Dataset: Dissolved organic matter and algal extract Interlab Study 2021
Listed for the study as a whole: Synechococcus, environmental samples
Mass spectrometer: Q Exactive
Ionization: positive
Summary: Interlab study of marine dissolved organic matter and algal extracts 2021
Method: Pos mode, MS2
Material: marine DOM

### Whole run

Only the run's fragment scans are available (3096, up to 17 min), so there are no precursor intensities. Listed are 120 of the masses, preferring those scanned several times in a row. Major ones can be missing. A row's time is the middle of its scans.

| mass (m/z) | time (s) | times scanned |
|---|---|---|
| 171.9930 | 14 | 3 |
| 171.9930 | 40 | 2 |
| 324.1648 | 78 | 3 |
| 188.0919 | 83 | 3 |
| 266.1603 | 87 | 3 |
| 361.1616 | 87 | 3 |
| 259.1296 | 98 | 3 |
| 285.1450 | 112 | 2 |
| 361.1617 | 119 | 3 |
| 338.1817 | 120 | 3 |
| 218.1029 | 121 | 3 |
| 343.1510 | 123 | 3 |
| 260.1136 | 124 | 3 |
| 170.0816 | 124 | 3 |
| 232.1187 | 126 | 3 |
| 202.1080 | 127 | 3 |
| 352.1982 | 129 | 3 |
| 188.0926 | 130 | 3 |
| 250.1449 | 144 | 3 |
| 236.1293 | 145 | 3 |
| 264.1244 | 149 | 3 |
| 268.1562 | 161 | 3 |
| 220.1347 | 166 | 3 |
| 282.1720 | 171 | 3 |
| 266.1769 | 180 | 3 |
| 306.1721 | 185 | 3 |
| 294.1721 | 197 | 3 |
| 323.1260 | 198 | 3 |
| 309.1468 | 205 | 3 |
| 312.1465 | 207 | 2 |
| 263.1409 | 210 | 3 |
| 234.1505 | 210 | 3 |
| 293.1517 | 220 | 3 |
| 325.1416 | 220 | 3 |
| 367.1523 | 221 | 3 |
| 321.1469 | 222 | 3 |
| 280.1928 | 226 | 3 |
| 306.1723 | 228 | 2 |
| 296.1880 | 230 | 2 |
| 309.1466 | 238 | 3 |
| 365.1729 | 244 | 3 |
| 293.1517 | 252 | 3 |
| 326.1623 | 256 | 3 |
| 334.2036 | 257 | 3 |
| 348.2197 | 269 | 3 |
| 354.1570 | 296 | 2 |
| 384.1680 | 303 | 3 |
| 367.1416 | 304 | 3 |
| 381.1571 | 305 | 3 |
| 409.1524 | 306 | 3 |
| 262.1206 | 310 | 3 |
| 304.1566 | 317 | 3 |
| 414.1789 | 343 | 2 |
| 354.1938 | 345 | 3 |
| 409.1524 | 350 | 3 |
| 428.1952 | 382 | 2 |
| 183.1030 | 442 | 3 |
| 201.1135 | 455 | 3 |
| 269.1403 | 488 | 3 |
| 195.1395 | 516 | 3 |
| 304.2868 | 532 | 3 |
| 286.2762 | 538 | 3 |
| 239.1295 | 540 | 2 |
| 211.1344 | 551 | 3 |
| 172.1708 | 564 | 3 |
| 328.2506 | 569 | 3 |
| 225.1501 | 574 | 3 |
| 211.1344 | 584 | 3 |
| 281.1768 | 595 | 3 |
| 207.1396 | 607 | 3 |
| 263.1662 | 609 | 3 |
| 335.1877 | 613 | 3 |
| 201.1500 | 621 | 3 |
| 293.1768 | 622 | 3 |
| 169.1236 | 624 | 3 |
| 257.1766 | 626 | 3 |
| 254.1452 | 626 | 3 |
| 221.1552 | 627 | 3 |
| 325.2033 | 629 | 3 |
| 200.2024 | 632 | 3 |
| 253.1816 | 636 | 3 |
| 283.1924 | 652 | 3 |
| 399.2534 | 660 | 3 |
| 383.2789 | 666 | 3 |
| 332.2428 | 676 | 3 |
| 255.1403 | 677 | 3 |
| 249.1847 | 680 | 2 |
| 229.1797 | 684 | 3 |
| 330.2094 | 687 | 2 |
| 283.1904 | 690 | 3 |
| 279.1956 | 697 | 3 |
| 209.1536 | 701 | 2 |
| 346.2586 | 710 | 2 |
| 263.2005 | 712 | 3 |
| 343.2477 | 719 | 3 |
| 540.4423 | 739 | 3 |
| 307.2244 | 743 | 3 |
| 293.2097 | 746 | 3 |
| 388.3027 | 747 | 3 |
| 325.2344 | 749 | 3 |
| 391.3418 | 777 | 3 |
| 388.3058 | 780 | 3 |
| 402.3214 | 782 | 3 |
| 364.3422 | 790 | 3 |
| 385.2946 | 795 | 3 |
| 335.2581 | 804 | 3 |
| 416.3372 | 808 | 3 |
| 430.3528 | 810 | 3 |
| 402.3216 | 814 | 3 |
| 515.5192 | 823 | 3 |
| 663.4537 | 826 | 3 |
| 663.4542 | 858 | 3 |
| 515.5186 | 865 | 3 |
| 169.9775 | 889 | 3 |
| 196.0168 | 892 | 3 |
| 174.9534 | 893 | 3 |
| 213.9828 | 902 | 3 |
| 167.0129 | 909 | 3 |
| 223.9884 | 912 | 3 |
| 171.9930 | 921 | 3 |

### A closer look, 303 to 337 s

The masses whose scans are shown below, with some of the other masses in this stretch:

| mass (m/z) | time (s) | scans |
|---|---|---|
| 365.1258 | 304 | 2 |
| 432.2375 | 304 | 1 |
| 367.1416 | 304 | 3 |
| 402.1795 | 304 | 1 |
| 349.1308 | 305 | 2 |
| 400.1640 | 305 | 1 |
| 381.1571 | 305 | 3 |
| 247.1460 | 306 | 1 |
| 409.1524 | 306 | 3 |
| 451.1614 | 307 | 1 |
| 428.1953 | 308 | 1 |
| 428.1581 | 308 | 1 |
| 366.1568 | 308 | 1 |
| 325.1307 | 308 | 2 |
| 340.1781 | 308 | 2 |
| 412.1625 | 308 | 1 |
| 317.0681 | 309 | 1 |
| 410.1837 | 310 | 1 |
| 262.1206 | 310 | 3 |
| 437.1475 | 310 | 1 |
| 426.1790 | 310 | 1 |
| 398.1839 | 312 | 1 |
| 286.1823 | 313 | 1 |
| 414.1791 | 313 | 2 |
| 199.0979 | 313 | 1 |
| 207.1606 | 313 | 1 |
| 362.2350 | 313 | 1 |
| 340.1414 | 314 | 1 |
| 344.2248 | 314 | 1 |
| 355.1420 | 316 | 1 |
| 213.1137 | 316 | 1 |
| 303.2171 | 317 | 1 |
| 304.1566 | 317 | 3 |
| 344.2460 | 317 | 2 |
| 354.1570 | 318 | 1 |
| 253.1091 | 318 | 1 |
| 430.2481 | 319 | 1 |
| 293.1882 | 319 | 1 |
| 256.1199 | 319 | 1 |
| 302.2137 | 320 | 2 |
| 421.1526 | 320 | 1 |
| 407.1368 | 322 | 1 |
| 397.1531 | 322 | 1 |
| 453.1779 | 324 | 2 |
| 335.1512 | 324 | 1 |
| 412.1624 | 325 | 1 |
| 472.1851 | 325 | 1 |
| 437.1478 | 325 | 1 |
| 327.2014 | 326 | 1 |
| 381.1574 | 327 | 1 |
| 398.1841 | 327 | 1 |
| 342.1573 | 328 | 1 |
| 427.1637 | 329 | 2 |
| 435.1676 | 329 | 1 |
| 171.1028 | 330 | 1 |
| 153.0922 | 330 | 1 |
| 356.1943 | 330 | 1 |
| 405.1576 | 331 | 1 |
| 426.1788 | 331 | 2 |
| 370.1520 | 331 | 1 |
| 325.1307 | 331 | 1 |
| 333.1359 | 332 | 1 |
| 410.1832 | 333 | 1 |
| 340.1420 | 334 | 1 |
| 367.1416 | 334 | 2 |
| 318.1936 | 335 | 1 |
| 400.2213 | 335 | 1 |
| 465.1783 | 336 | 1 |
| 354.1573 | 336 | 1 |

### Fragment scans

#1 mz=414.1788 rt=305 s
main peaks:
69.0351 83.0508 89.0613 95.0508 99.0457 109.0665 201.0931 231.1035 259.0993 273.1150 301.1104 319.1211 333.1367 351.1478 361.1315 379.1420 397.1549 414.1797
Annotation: Best ion formula, uncertain: C19H28NO9+. (p = 0.81).
Annotated peaks: 69.0351 = C4H5O+; 83.0508 = C5H7O+; 89.0613 = C4H9O2+; 95.0508 = C6H7O+; 99.0457 = C5H7O2+; 109.0665 = C7H9O+; 201.0931 = C13H13O2+; 231.1035 = C14H15O3+ (loss of C5H13NO6); 273.1150 = C16H17O4+; 301.1104 = C17H17O5+; 319.1211 = C17H19O6+; 333.1367 = C18H21O6+; 351.1478 = C18H23O7+ (loss of CH5NO2); 361.1315 = C19H21O7+ (loss of 2 H2O + NH3); 379.1420 = C19H23O8+ (loss of H2O + NH3); 397.1549 = C19H25O9+ (loss of NH3); 414.1797 = precursor

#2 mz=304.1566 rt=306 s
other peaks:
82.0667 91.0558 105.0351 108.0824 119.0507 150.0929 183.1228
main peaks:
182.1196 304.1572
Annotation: Ion C17H22NO4+, likely [M+H]+ of C17H21NO4; structure open. (p = 0.99). Class: Benzene and substituted derivatives.
Annotated peaks: 82.0667 = C5H8N+; 105.0351 = C7H5O+ (loss of C10H17NO3); 150.0929 = C9H12NO+ (loss of C8H10O3); 182.1196 = C10H16NO2+ (loss of C7H6O2); 304.1572 = precursor

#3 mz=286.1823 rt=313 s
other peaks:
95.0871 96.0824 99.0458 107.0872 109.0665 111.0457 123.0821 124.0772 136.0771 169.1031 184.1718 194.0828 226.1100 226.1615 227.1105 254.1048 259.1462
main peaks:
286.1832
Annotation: Composition C18H24NO2+; not identified further. (p = 0.99).
Annotated peaks: 95.0871 = C7H11+ (loss of C11H13NO2); 96.0824 = C6H10N+ (loss of C12H14O2); 99.0458 = C5H7O2+ (loss of C13H17N); 107.0872 = C8H11+ (loss of C10H13NO2); 109.0665 = C7H9O+ (loss of C11H15NO); 111.0457 = C6H7O2+ (loss of C12H17N); 124.0772 = C7H10NO+ (loss of C11H14O); 136.0771 = C8H10NO+ (loss of C10H14O); 169.1031 = C13H13+ (loss of C5H11NO2); 226.1615 = C16H20N+ (loss of C2H4O2); 286.1832 = precursor

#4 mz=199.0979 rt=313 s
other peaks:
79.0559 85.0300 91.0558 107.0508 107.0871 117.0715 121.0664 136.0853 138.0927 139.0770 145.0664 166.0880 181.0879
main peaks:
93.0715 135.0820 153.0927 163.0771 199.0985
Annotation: Ion C10H15O4+, likely [M+H]+ of C10H14O4; structure open. (p = 0.87).
Annotated peaks: 79.0559 = C6H7+ (loss of C4H8O4); 85.0300 = C4H5O2+ (loss of C6H10O2); 91.0558 = C7H7+ (loss of C3H8O4); 93.0715 = C7H9+ (loss of C3H6O4); 107.0508 = C7H7O+ (loss of C3H8O3); 107.0871 = C8H11+ (loss of C2H4O4); 117.0715 = C9H9+; 121.0664 = C8H9O+ (loss of C2H6O3); 139.0770 = C8H11O2+ (loss of C2H4O2); 145.0664 = C10H9O+ (loss of 3 H2O); 153.0927 = C9H13O2+ (loss of CH2O2); 163.0771 = C10H11O2+ (loss of 2 H2O); 181.0879 = C10H13O3+ (loss of H2O); 199.0985 = precursor

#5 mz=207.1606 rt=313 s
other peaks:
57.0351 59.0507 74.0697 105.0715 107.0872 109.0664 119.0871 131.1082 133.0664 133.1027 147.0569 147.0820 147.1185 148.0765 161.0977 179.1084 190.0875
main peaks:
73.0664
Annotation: Best ion formula, uncertain: C10H23O4+. This spectrum alone may not be enough to confirm it. (p = 0.79).
Annotated peaks: 57.0351 = C3H5O+; 59.0507 = C3H7O+ (loss of C7H16O3); 73.0664 = C4H9O+ (loss of C6H14O3); 119.0871 = C9H11+

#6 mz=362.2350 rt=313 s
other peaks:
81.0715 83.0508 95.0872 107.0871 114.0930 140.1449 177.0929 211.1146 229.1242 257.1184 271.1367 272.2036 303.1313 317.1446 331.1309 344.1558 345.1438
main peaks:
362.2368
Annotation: Best ion formula, uncertain: C21H32NO4+. (p = 0.88).
Annotated peaks: 81.0715 = C6H9+; 83.0508 = C5H7O+; 95.0872 = C7H11+; 107.0871 = C8H11+; 114.0930 = C6H12NO+; 140.1449 = C9H18N+; 177.0929 = C11H13O2+ (loss of C10H19NO2); 229.1242 = C15H17O2+ (loss of C6H15NO2); 272.2036 = C18H26NO+ (loss of C3H6O3); 362.2368 = precursor

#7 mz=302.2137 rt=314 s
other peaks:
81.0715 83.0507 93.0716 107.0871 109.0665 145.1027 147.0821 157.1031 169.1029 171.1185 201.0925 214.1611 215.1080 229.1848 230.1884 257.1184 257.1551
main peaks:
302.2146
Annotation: Composition C19H28NO2+; not identified further. (p = 0.93).
Annotated peaks: 81.0715 = C6H9+; 83.0507 = C5H7O+; 93.0716 = C7H9+; 107.0871 = C8H11+ (loss of C11H17NO2); 109.0665 = C7H9O+ (loss of C12H19NO); 147.0821 = C10H11O+ (loss of C9H17NO); 157.1031 = C12H13+ (loss of C7H15NO2); 169.1029 = C13H13+ (loss of C6H15NO2); 171.1185 = C13H15+ (loss of C6H13NO2); 201.0925 = C13H13O2+ (loss of C6H15N); 214.1611 = C15H20N+ (loss of C4H8O2); 215.1080 = C14H15O2+ (loss of C5H13N); 229.1848 = C16H23N+•; 302.2146 = precursor

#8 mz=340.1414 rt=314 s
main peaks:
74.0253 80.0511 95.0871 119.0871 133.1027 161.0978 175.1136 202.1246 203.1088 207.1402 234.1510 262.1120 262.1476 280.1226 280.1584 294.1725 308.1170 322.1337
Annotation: Composition C16H22NO7+; not identified further. (p = 0.91).
Annotated peaks: 74.0253 = C2H4NO2+; 80.0511 = C5H6N+; 95.0871 = C7H11+; 119.0871 = C9H11+; 161.0978 = C11H13O+ (loss of C5H9NO6); 175.1136 = C12H15O+ (loss of C4H7NO6); 202.1246 = C13H16NO+ (loss of C3H6O6); 203.1088 = C13H15O2+ (loss of C3H7NO5); 207.1402 = C13H19O2+ (loss of C3H3NO5); 234.1510 = C14H20NO2+ (loss of C2H2O5); 262.1476 = C15H20NO3+ (loss of CH2O4); 308.1170 = C15H18NO6+ (loss of CH4O); 322.1337 = C16H20NO6+ (loss of H2O)

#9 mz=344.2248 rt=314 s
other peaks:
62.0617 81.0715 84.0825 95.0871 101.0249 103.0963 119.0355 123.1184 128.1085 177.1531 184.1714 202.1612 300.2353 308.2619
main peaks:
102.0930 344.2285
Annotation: Composition C21H30NO3+; not identified further. (p = 0.98).
Annotated peaks: 62.0617 = C2H8NO+; 81.0715 = C6H9+; 84.0825 = C5H10N+; 101.0249 = C4H5O3+; 102.0930 = C5H12NO+; 123.1184 = C9H15+; 128.1085 = C7H14NO+; 202.1612 = C14H20N+ (loss of C7H10O3); 300.2353 = C20H30NO+ (loss of CO2); 344.2285 = precursor

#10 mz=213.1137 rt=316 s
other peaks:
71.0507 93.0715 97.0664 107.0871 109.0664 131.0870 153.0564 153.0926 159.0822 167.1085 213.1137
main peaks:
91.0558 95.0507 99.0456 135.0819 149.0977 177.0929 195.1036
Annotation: Ion C11H17O4+, likely [M+H]+ of C11H16O4; structure open. (p = 0.84).
Possible structures for C11H16O4 [M+H]+ (probability): 1-(2-methyl-5-oxooxolan-2-yl)hexane-2,5-dione, CC(=O)CCC(=O)CC1(C)CCC(=O)O1: 28%; 4-[(2-methyl-5-oxooxolan-2-yl)methyl]pent-4-enoic acid, C=C(CCC(=O)O)CC1(C)CCC(=O)O1: 4%; none of these: 68%
Annotated peaks: 71.0507 = C4H7O+ (loss of C7H10O3); 91.0558 = C7H7+ (loss of C4H10O4); 93.0715 = C7H9+ (loss of C4H8O4); 95.0507 = C6H7O+ (loss of C5H10O3); 97.0664 = C6H9O+ (loss of C5H8O3); 99.0456 = C5H7O2+ (loss of C6H10O2); 107.0871 = C8H11+ (loss of C3H6O4); 109.0664 = C7H9O+ (loss of C4H8O3); 131.0870 = C10H11+; 149.0977 = C10H13O+ (loss of CH2O2 + H2O); 153.0564 = C8H9O3+ (loss of C3H8O); 153.0926 = C9H13O2+ (loss of C2H4O2); 159.0822 = C11H11O+ (loss of 3 H2O); 167.1085 = C10H15O2+ (loss of CH2O2); 177.0929 = C11H13O2+ (loss of 2 H2O); 195.1036 = C11H15O3+ (loss of H2O); 213.1137 = precursor

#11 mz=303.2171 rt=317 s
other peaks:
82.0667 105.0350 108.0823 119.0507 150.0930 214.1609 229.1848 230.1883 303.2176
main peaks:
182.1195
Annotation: Best ion formula, uncertain: C19H28NO2+. What was isolated is the M+1 isotope of that ion. (p = 0.85)

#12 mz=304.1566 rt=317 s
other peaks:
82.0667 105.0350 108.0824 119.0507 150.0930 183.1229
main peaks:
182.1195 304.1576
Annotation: Cocaine, C17H21NO4, [M+H]+, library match (level 2). SMILES COC(=O)C1C(OC(=O)c2ccccc2)CC2CCC1N2C.
Annotated peaks: 82.0667 = C5H8N+; 105.0350 = C7H5O+ benzoyl; 108.0824 = C7H10N+ (loss of C10H12O4); 119.0507 = C8H7O+ (loss of C9H15NO3); 150.0930 = C9H12NO+ (loss of C8H10O3); 182.1195 = C10H16NO2+ from *C1CC2CCC(C1C(=O)OC)N2C; 304.1576 = precursor

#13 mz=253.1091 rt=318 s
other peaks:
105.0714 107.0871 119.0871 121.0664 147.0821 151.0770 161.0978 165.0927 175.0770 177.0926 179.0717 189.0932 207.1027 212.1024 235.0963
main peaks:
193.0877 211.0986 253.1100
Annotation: Composition C13H17O5+; not identified further. (p = 1.00).
Annotated peaks: 105.0714 = C8H9+ (loss of C5H8O5); 107.0871 = C8H11+ (loss of C5H6O5); 119.0871 = C9H11+ (loss of C4H6O5); 121.0664 = C8H9O+ (loss of C5H8O4); 147.0821 = C10H11O+ (loss of C3H6O4); 151.0770 = C9H11O2+ (loss of C4H6O3); 161.0978 = C11H13O+ (loss of C2H4O4); 165.0927 = C10H13O2+ (loss of C3H4O3); 175.0770 = C11H11O2+ (loss of C2H6O3); 177.0926 = C11H13O2+ (loss of C2H4O3); 179.0717 = C10H11O3+ (loss of C3H6O2); 189.0932 = C12H13O2+ (loss of CH2O2 + H2O); 193.0877 = C11H13O3+ (loss of C2H4O2); 211.0986 = C11H15O4+ (loss of C2H2O); 253.1100 = precursor

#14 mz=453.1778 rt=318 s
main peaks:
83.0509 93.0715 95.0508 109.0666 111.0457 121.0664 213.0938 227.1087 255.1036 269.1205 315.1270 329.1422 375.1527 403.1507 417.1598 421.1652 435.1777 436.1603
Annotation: Best ion formula, uncertain: C22H29O10+. (p = 0.57).
Annotated peaks: 83.0509 = C5H7O+; 93.0715 = C7H9+; 95.0508 = C6H7O+; 109.0666 = C7H9O+; 111.0457 = C6H7O2+; 121.0664 = C8H9O+; 213.0938 = C14H13O2+; 227.1087 = C15H15O2+; 255.1036 = C16H15O3+ (loss of C6H14O7); 269.1205 = C17H17O3+ (loss of C5H12O7); 315.1270 = C18H19O5+ (loss of C4H10O5); 329.1422 = C19H21O5+ (loss of C3H8O5); 417.1598 = C22H25O8+ (loss of 2 H2O)

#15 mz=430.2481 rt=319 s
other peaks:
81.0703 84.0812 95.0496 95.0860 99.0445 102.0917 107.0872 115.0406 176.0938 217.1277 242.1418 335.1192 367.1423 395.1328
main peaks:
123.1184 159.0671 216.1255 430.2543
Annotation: Likely COC(=O)CCC(=O)OCCN1C(C)(C)CC(OC(=O)CCC(=O)OC)CC1(C)C (C21H35NO8, [M+H]+). (p = 0.75).
Possible structures for C21H35NO8 [M+H]+ (probability): COC(=O)CCC(=O)OCCN1C(C)(C)CC(OC(=O)CCC(=O)OC)CC1(C)C: 75%; none of these: 25%
Annotated peaks: 81.0703 = C6H9+; 84.0812 = C5H10N+ tetrahydropyridinium (piperidine type); 95.0496 = C6H7O+; 99.0445 = C5H7O2+; 102.0917 = C5H12NO+; 115.0406 = C5H7O3+ from *C(=O)CCC(=O)OC; 123.1184 = C9H15+; 159.0671 = C7H11O4+ from *CCOC(=O)CCC(=O)OC; 176.0938 = C7H14NO4+; 216.1255 = C10H18NO4+

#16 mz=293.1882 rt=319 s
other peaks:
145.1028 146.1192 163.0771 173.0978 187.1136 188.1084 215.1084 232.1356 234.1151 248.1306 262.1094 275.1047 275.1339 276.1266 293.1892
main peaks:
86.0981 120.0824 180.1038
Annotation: Tentatively COC(=O)C(Cc1ccccc1)NC(=O)C(N)CC(C)C or a related isomer (C16H24N2O3, [M+H]+). (p = 0.52).
Possible structures for C16H24N2O3 [M+H]+ (probability): COC(=O)C(Cc1ccccc1)NC(=O)C(N)CC(C)C: 39%; none of these: 61%
Annotated peaks: 86.0981 = C5H12N+; 120.0824 = C8H10N+ (loss of C8H15NO3); 146.1192 = C7H16NO2+ (loss of C9H9NO); 163.0771 = C10H11O2+ (loss of C6H14N2O); 173.0978 = C12H13O+ (loss of C4H12N2O2); 180.1038 = C10H14NO2+ (loss of C6H11NO); 187.1136 = C13H15O+ (loss of C3H10N2O2); 188.1084 = C12H14NO+ (loss of C4H11NO2); 215.1084 = C14H15O2+; 232.1356 = C14H18NO2+ (loss of C2H7NO); 234.1151 = C13H16NO3+ (loss of C3H9N); 248.1306 = C14H18NO3+ (loss of C2H7N); 293.1892 = precursor

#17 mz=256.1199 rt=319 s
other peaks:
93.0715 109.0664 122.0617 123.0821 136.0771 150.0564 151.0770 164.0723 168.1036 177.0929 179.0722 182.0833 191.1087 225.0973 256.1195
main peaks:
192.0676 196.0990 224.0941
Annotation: Ion C12H18NO5+, likely [M+H]+ of C12H17NO5; structure open. (p = 0.98).
Annotated peaks: 122.0617 = C7H8NO+ (loss of C5H10O4); 136.0771 = C8H10NO+ (loss of C4H8O4); 151.0770 = C9H11O2+ (loss of C3H7NO3); 164.0723 = C9H10NO2+ (loss of C3H8O3); 177.0929 = C11H13O2+ (loss of CH5NO3); 179.0722 = C10H11O3+ (loss of C2H7NO2); 182.0833 = C9H12NO3+ (loss of C3H6O2); 192.0676 = C10H10NO3+; 196.0990 = C10H14NO3+ (loss of C2H4O2); 224.0941 = C11H14NO4+ (loss of CH4O); 256.1195 = precursor

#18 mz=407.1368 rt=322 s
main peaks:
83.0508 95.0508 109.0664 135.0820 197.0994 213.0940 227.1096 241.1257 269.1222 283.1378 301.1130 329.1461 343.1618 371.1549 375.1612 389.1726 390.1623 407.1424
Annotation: Best ion formula, uncertain: C20H23O9+. (p = 0.80).
Annotated peaks: 83.0508 = C5H7O+; 95.0508 = C6H7O+; 109.0664 = C7H9O+; 213.0940 = C14H13O2+ (loss of C6H10O7); 227.1096 = C15H15O2+ (loss of C5H8O7); 241.1257 = C16H17O2+ (loss of C4H6O7); 407.1424 = precursor

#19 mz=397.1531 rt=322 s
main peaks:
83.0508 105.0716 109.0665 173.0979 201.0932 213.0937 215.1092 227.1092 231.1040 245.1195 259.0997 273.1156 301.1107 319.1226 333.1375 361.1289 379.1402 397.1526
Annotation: Ion C19H25O9+, likely [M+H]+ of C19H24O9; structure open. (p = 0.96).
Annotated peaks: 83.0508 = C5H7O+; 105.0716 = C8H9+; 109.0665 = C7H9O+; 173.0979 = C12H13O+; 201.0932 = C13H13O2+ (loss of C6H12O7); 213.0937 = C14H13O2+ (loss of C5H12O7); 215.1092 = C14H15O2+ (loss of C5H10O7); 227.1092 = C15H15O2+ (loss of C4H10O7); 231.1040 = C14H15O3+ (loss of C5H10O6); 245.1195 = C15H17O3+ (loss of C4H8O6); 259.0997 = C15H15O4+ (loss of C4H10O5); 273.1156 = C16H17O4+ (loss of C3H8O5); 301.1107 = C17H17O5+; 319.1226 = C17H19O6+ (loss of C2H6O3); 333.1375 = C18H21O6+ (loss of CH2O2 + H2O); 397.1526 = precursor

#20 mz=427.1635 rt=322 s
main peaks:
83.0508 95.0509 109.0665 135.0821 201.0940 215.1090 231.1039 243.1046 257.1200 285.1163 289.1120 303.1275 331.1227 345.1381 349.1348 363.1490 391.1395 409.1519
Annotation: Best ion formula, uncertain: C20H27O10+. (p = 0.80).
Annotated peaks: 83.0508 = C5H7O+; 95.0509 = C6H7O+; 109.0665 = C7H9O+; 201.0940 = C13H13O2+; 215.1090 = C14H15O2+; 231.1039 = C14H15O3+ (loss of C6H12O7); 243.1046 = C15H15O3+ (loss of C5H12O7); 257.1200 = C16H17O3+ (loss of C4H10O7); 285.1163 = C17H17O4+; 303.1275 = C17H19O5+ (loss of C3H8O5); 331.1227 = C18H19O6+; 345.1381 = C19H21O6+; 363.1490 = C19H23O7+ (loss of CH2O2 + H2O); 409.1519 = C20H25O9+ (loss of H2O)

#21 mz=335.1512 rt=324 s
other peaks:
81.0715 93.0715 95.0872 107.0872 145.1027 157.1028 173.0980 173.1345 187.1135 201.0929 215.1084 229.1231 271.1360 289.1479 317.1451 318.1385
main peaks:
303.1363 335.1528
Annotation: Ion C18H23O6+, likely [M+H]+ of C18H22O6; structure open. This scan alone may not settle the call. (p = 0.79).
Annotated peaks: 81.0715 = C6H9+; 93.0715 = C7H9+; 95.0872 = C7H11+; 107.0872 = C8H11+; 157.1028 = C12H13+ (loss of C6H10O6); 173.0980 = C12H13O+ (loss of C6H10O5); 173.1345 = C13H17+ (loss of C5H6O6); 187.1135 = C13H15O+ (loss of C5H8O5); 201.0929 = C13H13O2+ (loss of C5H10O4); 215.1084 = C14H15O2+ (loss of C4H8O4); 271.1360 = C17H19O3+ (loss of CH2O2 + H2O); 289.1479 = C17H21O4+ (loss of CH2O2); 335.1528 = precursor

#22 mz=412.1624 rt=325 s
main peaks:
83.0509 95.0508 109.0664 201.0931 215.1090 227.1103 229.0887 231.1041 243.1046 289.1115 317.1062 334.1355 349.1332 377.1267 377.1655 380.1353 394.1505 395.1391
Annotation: Ion C19H26NO9+, likely [M+NH4]+ of C19H22O9; structure open. (p = 0.84).
Annotated peaks: 83.0509 = C5H7O+; 95.0508 = C6H7O+; 109.0664 = C7H9O+; 201.0931 = C13H13O2+; 215.1090 = C14H15O2+ (loss of C5H11NO7); 227.1103 = C15H15O2+ (loss of C4H11NO7); 229.0887 = C14H13O3+ (loss of C5H13NO6); 231.1041 = C14H15O3+ (loss of C5H11NO6); 243.1046 = C15H15O3+ (loss of C4H11NO6); 289.1115 = C16H17O5+ (loss of C3H9NO4); 317.1062 = C17H17O6+; 349.1332 = C18H21O7+ (loss of CH5NO2); 377.1267 = C19H21O8+ (loss of H2O + NH3); 395.1391 = C19H23O9+ (loss of NH3)

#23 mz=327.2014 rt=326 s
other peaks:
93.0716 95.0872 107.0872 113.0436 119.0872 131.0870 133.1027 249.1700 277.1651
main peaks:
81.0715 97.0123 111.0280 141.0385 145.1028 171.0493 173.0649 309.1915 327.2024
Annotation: Composition C18H31O3S+; not identified further. (p = 0.95).
Annotated peaks: 81.0715 = C6H9+; 93.0716 = C7H9+; 95.0872 = C7H11+; 97.0123 = C5H5S+; 107.0872 = C8H11+; 111.0280 = C6H7S+; 113.0436 = C6H9S+; 119.0872 = C9H11+; 131.0870 = C10H11+; 141.0385 = C7H9OS+ (loss of C11H22O2); 171.0493 = C8H11O2S+ (loss of C10H20O); 173.0649 = C8H13O2S+ (loss of C10H18O); 249.1700 = C16H25S+ (loss of C2H6O3); 277.1651 = C17H25OS+; 309.1915 = C18H29O2S+ (loss of H2O); 327.2024 = precursor

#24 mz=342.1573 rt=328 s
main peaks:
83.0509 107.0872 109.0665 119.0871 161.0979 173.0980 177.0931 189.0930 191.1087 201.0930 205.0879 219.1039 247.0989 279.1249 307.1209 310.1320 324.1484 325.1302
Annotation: Composition C16H24NO7+; not identified further. (p = 1.00).
Annotated peaks: 83.0509 = C5H7O+; 107.0872 = C8H11+; 109.0665 = C7H9O+; 119.0871 = C9H11+; 161.0979 = C11H13O+ (loss of C5H11NO6); 173.0980 = C12H13O+ (loss of C4H11NO6); 177.0931 = C11H13O2+ (loss of C5H11NO5); 189.0930 = C12H13O2+ (loss of C4H11NO5); 191.1087 = C12H15O2+ (loss of C4H9NO5); 201.0930 = C13H13O2+; 205.0879 = C12H13O3+ (loss of C4H11NO4); 219.1039 = C13H15O3+ (loss of C3H9NO4); 247.0989 = C14H15O4+; 279.1249 = C15H19O5+ (loss of CH5NO2); 307.1209 = C16H19O6+ (loss of H2O + NH3); 310.1320 = C15H20NO6+ (loss of CH4O); 324.1484 = C16H22NO6+ (loss of H2O); 325.1302 = C16H21O7+ (loss of NH3)

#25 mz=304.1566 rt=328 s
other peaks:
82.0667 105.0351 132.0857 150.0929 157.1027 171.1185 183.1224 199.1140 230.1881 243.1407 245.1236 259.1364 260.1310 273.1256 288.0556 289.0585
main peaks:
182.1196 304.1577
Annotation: Ion C17H22NO4+, likely [M+H]+ of C17H21NO4; structure open. (p = 0.98).
Annotated peaks: 82.0667 = C5H8N+; 105.0351 = C7H5O+ (loss of C10H17NO3); 150.0929 = C9H12NO+ (loss of C8H10O3); 157.1027 = C12H13+ (loss of C5H9NO4); 182.1196 = C10H16NO2+ (loss of C7H6O2); 199.1140 = C14H15O+ (loss of C3H7NO3); 259.1364 = C16H19O3+ (loss of CH3NO); 304.1577 = precursor

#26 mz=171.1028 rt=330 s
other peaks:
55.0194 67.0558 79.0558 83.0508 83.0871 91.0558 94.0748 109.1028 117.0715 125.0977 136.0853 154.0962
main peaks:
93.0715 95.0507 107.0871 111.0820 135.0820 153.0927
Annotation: Ion C9H15O3+, likely [M+H]+ of C9H14O3; structure open. (p = 0.97).
Possible structures for C9H14O3 [M+H]+ (probability): 5-(4-oxopentyl)oxolan-2-one, CC(=O)CCCC1CCC(=O)O1: 29%; 6-(3-oxobutyl)oxan-2-one, CC(=O)CCC1CCCC(=O)O1: 8%; none of these: 63%
Annotated peaks: 55.0194 = C3H3O+ (loss of C6H12O2); 67.0558 = C5H7+ (loss of C4H8O3); 79.0558 = C6H7+ (loss of C3H8O3); 83.0508 = C5H7O+ (loss of C4H8O2); 83.0871 = C6H11+ (loss of C3H4O3); 91.0558 = C7H7+; 93.0715 = C7H9+ (loss of C2H6O3); 95.0507 = C6H7O+ (loss of C3H8O2); 107.0871 = C8H11+ (loss of CH2O2 + H2O); 109.1028 = C8H13+ (loss of CH2O3); 111.0820 = C7H11O+ (loss of C2H4O2); 117.0715 = C9H9+ (loss of 3 H2O); 125.0977 = C8H13O+ (loss of CH2O2); 153.0927 = C9H13O2+ (loss of H2O)

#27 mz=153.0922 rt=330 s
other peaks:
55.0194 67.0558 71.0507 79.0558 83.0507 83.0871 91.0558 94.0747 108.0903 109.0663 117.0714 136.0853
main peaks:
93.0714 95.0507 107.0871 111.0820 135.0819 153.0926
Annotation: Comes out with scan 26, and the two masses fit one molecule, C9H14O3, as [M+H]+ there and [M+H-H2O]+ here. That would make the ion C9H13O2+.
Annotated peaks: 55.0194 = C3H3O+ (loss of C6H10O); 67.0558 = C5H7+ (loss of C4H6O2); 71.0507 = C4H7O+ (loss of C5H6O); 79.0558 = C6H7+ (loss of C3H6O2); 83.0507 = C5H7O+ (loss of C4H6O); 83.0871 = C6H11+ (loss of C3H2O2); 91.0558 = C7H7+ (loss of C2H6O2); 93.0714 = C7H9+ (loss of C2H4O2); 95.0507 = C6H7O+ (loss of C3H6O); 107.0871 = C8H11+ (loss of CH2O2); 109.0663 = C7H9O+ (loss of C2H4O); 111.0820 = C7H11O+ (loss of C2H2O); 117.0714 = C9H9+ (loss of 2 H2O); 153.0926 = precursor

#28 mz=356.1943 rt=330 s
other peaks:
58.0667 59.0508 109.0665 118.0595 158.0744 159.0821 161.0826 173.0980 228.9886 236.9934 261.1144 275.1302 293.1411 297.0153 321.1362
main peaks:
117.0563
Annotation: Ion C14H30NO9+, likely [M+NH4]+ of C14H26O9; structure open. (p = 0.96).
Possible structures for C14H26O9 [M+NH4]+ (probability): COC(=O)COCCOCCOCCOCCOCC(=O)OC: 10%; none of these: 90%
Annotated peaks: 59.0508 = C3H7O+; 117.0563 = C5H9O3+; 158.0744 = C11H10O+•; 159.0821 = C11H11O+; 161.0826 = C7H13O4+ (loss of C7H17NO5)

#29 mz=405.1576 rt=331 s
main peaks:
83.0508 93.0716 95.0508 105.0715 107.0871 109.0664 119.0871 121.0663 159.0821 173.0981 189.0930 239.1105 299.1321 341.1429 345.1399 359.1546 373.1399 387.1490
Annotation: Ion C21H25O8+, likely [M+H]+ of C21H24O8; structure open. (p = 0.83).
Annotated peaks: 83.0508 = C5H7O+; 93.0716 = C7H9+; 95.0508 = C6H7O+; 105.0715 = C8H9+; 107.0871 = C8H11+; 109.0664 = C7H9O+; 119.0871 = C9H11+; 121.0663 = C8H9O+; 159.0821 = C11H11O+; 173.0981 = C12H13O+; 189.0930 = C12H13O2+; 239.1105 = C16H15O2+ (loss of C5H10O6); 299.1321 = C18H19O4+ (loss of C3H6O4); 341.1429 = C20H21O5+ (loss of CH2O2 + H2O); 359.1546 = C20H23O6+ (loss of CH2O2); 387.1490 = C21H23O7+ (loss of H2O)

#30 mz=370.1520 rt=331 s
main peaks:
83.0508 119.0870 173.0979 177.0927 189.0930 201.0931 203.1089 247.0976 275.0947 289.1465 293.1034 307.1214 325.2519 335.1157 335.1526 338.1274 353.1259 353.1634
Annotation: Best ion formula, uncertain: C17H24NO8+. (p = 0.81).
Annotated peaks: 83.0508 = C5H7O+; 119.0870 = C9H11+; 173.0979 = C12H13O+ (loss of C5H11NO7); 177.0927 = C11H13O2+ (loss of C6H11NO6); 189.0930 = C12H13O2+ (loss of C5H11NO6); 201.0931 = C13H13O2+ (loss of C4H11NO6); 203.1089 = C13H15O2+ (loss of C4H9NO6); 275.0947 = C15H15O5+; 307.1214 = C16H19O6+ (loss of CH5NO2); 335.1157 = C17H19O7+ (loss of H2O + NH3); 338.1274 = C16H20NO7+ (loss of CH4O); 353.1259 = C17H21O8+ (loss of NH3)

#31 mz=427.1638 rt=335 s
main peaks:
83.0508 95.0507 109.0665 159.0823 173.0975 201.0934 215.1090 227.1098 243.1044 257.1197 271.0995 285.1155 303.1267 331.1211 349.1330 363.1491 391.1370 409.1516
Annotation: Ion C20H27O10+, likely [M+H]+ of C20H26O10; structure open. (p = 0.93).
Annotated peaks: 83.0508 = C5H7O+; 95.0507 = C6H7O+; 109.0665 = C7H9O+; 159.0823 = C11H11O+; 173.0975 = C12H13O+; 201.0934 = C13H13O2+; 215.1090 = C14H15O2+; 227.1098 = C15H15O2+; 243.1044 = C15H15O3+ (loss of C5H12O7); 257.1197 = C16H17O3+ (loss of C4H10O7); 285.1155 = C17H17O4+; 303.1267 = C17H19O5+ (loss of C3H8O5); 331.1211 = C18H19O6+; 349.1330 = C18H21O7+ (loss of C2H6O3); 363.1491 = C19H23O7+ (loss of CH2O2 + H2O)

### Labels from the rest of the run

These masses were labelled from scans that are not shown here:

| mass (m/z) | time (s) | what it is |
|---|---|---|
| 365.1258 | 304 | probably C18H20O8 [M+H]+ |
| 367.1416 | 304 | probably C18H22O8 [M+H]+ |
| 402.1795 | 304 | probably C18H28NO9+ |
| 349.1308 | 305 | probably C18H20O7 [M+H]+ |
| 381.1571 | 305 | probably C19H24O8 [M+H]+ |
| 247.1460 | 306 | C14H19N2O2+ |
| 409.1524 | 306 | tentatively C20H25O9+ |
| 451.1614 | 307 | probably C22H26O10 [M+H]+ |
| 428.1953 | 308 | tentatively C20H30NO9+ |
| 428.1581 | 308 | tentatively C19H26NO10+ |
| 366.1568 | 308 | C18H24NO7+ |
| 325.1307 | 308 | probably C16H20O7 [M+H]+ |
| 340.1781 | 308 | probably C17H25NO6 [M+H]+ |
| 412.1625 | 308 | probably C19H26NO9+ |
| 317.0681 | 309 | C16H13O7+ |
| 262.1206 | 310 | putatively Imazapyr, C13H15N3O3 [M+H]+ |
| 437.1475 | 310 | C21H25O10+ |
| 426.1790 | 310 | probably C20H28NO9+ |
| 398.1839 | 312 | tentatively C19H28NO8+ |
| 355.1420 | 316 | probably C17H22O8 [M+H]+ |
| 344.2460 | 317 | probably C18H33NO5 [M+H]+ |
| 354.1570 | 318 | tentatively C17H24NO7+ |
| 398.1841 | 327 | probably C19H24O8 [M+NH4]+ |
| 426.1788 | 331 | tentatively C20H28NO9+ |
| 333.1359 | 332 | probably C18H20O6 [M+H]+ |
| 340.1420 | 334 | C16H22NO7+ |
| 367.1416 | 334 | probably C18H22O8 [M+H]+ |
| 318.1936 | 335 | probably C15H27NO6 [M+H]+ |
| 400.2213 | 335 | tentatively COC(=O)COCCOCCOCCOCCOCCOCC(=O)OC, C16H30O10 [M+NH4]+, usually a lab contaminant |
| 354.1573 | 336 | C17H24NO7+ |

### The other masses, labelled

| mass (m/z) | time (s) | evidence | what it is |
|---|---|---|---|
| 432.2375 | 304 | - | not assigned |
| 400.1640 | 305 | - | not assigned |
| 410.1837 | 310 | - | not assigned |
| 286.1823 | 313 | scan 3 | C18H24NO2+ |
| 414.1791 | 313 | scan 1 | tentatively C19H28NO9+ |
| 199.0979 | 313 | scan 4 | probably C10H14O4 [M+H]+ |
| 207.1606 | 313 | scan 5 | tentatively C10H23O4+ |
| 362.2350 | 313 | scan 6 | tentatively C21H32NO4+ |
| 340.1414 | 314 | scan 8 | C16H22NO7+ |
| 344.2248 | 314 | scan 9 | C21H30NO3+ |
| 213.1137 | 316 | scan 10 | probably C11H16O4 [M+H]+ |
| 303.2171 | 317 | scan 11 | perhaps an isotope peak of C19H28NO2+ |
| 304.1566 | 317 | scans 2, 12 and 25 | putatively Cocaine, C17H21NO4 [M+H]+ |
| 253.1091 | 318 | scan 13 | C13H17O5+ |
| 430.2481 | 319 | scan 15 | likely COC(=O)CCC(=O)OCCN1C(C)(C)CC(OC(=O)CCC(=O)OC)CC1(C)C, C21H35NO8 [M+H]+, usually a lab contaminant |
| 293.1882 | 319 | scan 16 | tentatively COC(=O)C(Cc1ccccc1)NC(=O)C(N)CC(C)C or an isomer, C16H24N2O3 [M+H]+ |
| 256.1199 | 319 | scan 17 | probably C12H17NO5 [M+H]+ |
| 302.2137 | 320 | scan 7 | C19H28NO2+ |
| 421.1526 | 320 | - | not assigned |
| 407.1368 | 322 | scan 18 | tentatively C20H23O9+ |
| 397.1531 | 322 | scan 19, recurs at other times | probably C19H24O9 [M+H]+ (perhaps background, or a peak's tail) |
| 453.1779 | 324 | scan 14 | tentatively C22H29O10+ |
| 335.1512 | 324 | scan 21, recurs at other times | probably C18H22O6 [M+H]+ (perhaps background, or a peak's tail) |
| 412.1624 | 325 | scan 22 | probably C19H22O9 [M+NH4]+ |
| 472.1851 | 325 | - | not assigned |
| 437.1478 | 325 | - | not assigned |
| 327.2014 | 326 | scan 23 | C18H31O3S+ |
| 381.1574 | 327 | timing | probably [M+H]+ of the molecule that gives 398.1841 (C19H24O8) |
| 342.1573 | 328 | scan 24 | C16H24NO7+ |
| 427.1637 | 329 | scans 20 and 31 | probably C20H26O10 [M+H]+ |
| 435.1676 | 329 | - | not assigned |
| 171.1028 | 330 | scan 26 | probably C9H14O3 [M+H]+ |
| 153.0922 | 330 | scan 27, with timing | probably [M+H-H2O]+ of the molecule that gives 171.1028 (C9H14O3) |
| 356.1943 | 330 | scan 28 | probably C14H26O9 [M+NH4]+ |
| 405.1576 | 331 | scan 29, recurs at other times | probably C21H24O8 [M+H]+ (perhaps background, or a peak's tail) |
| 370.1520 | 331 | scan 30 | tentatively C17H24NO8+ |
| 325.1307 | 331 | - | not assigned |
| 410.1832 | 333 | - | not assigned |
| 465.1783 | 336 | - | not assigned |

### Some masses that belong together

- At 327 s, 2 masses probably come from one molecule, C19H24O8: 398.1841 [M+NH4]+ and 381.1574 [M+H]+.
- At 330 s, 2 masses probably come from one molecule, C9H14O3: 171.1028 [M+H]+ and 153.0922 [M+H-H2O]+.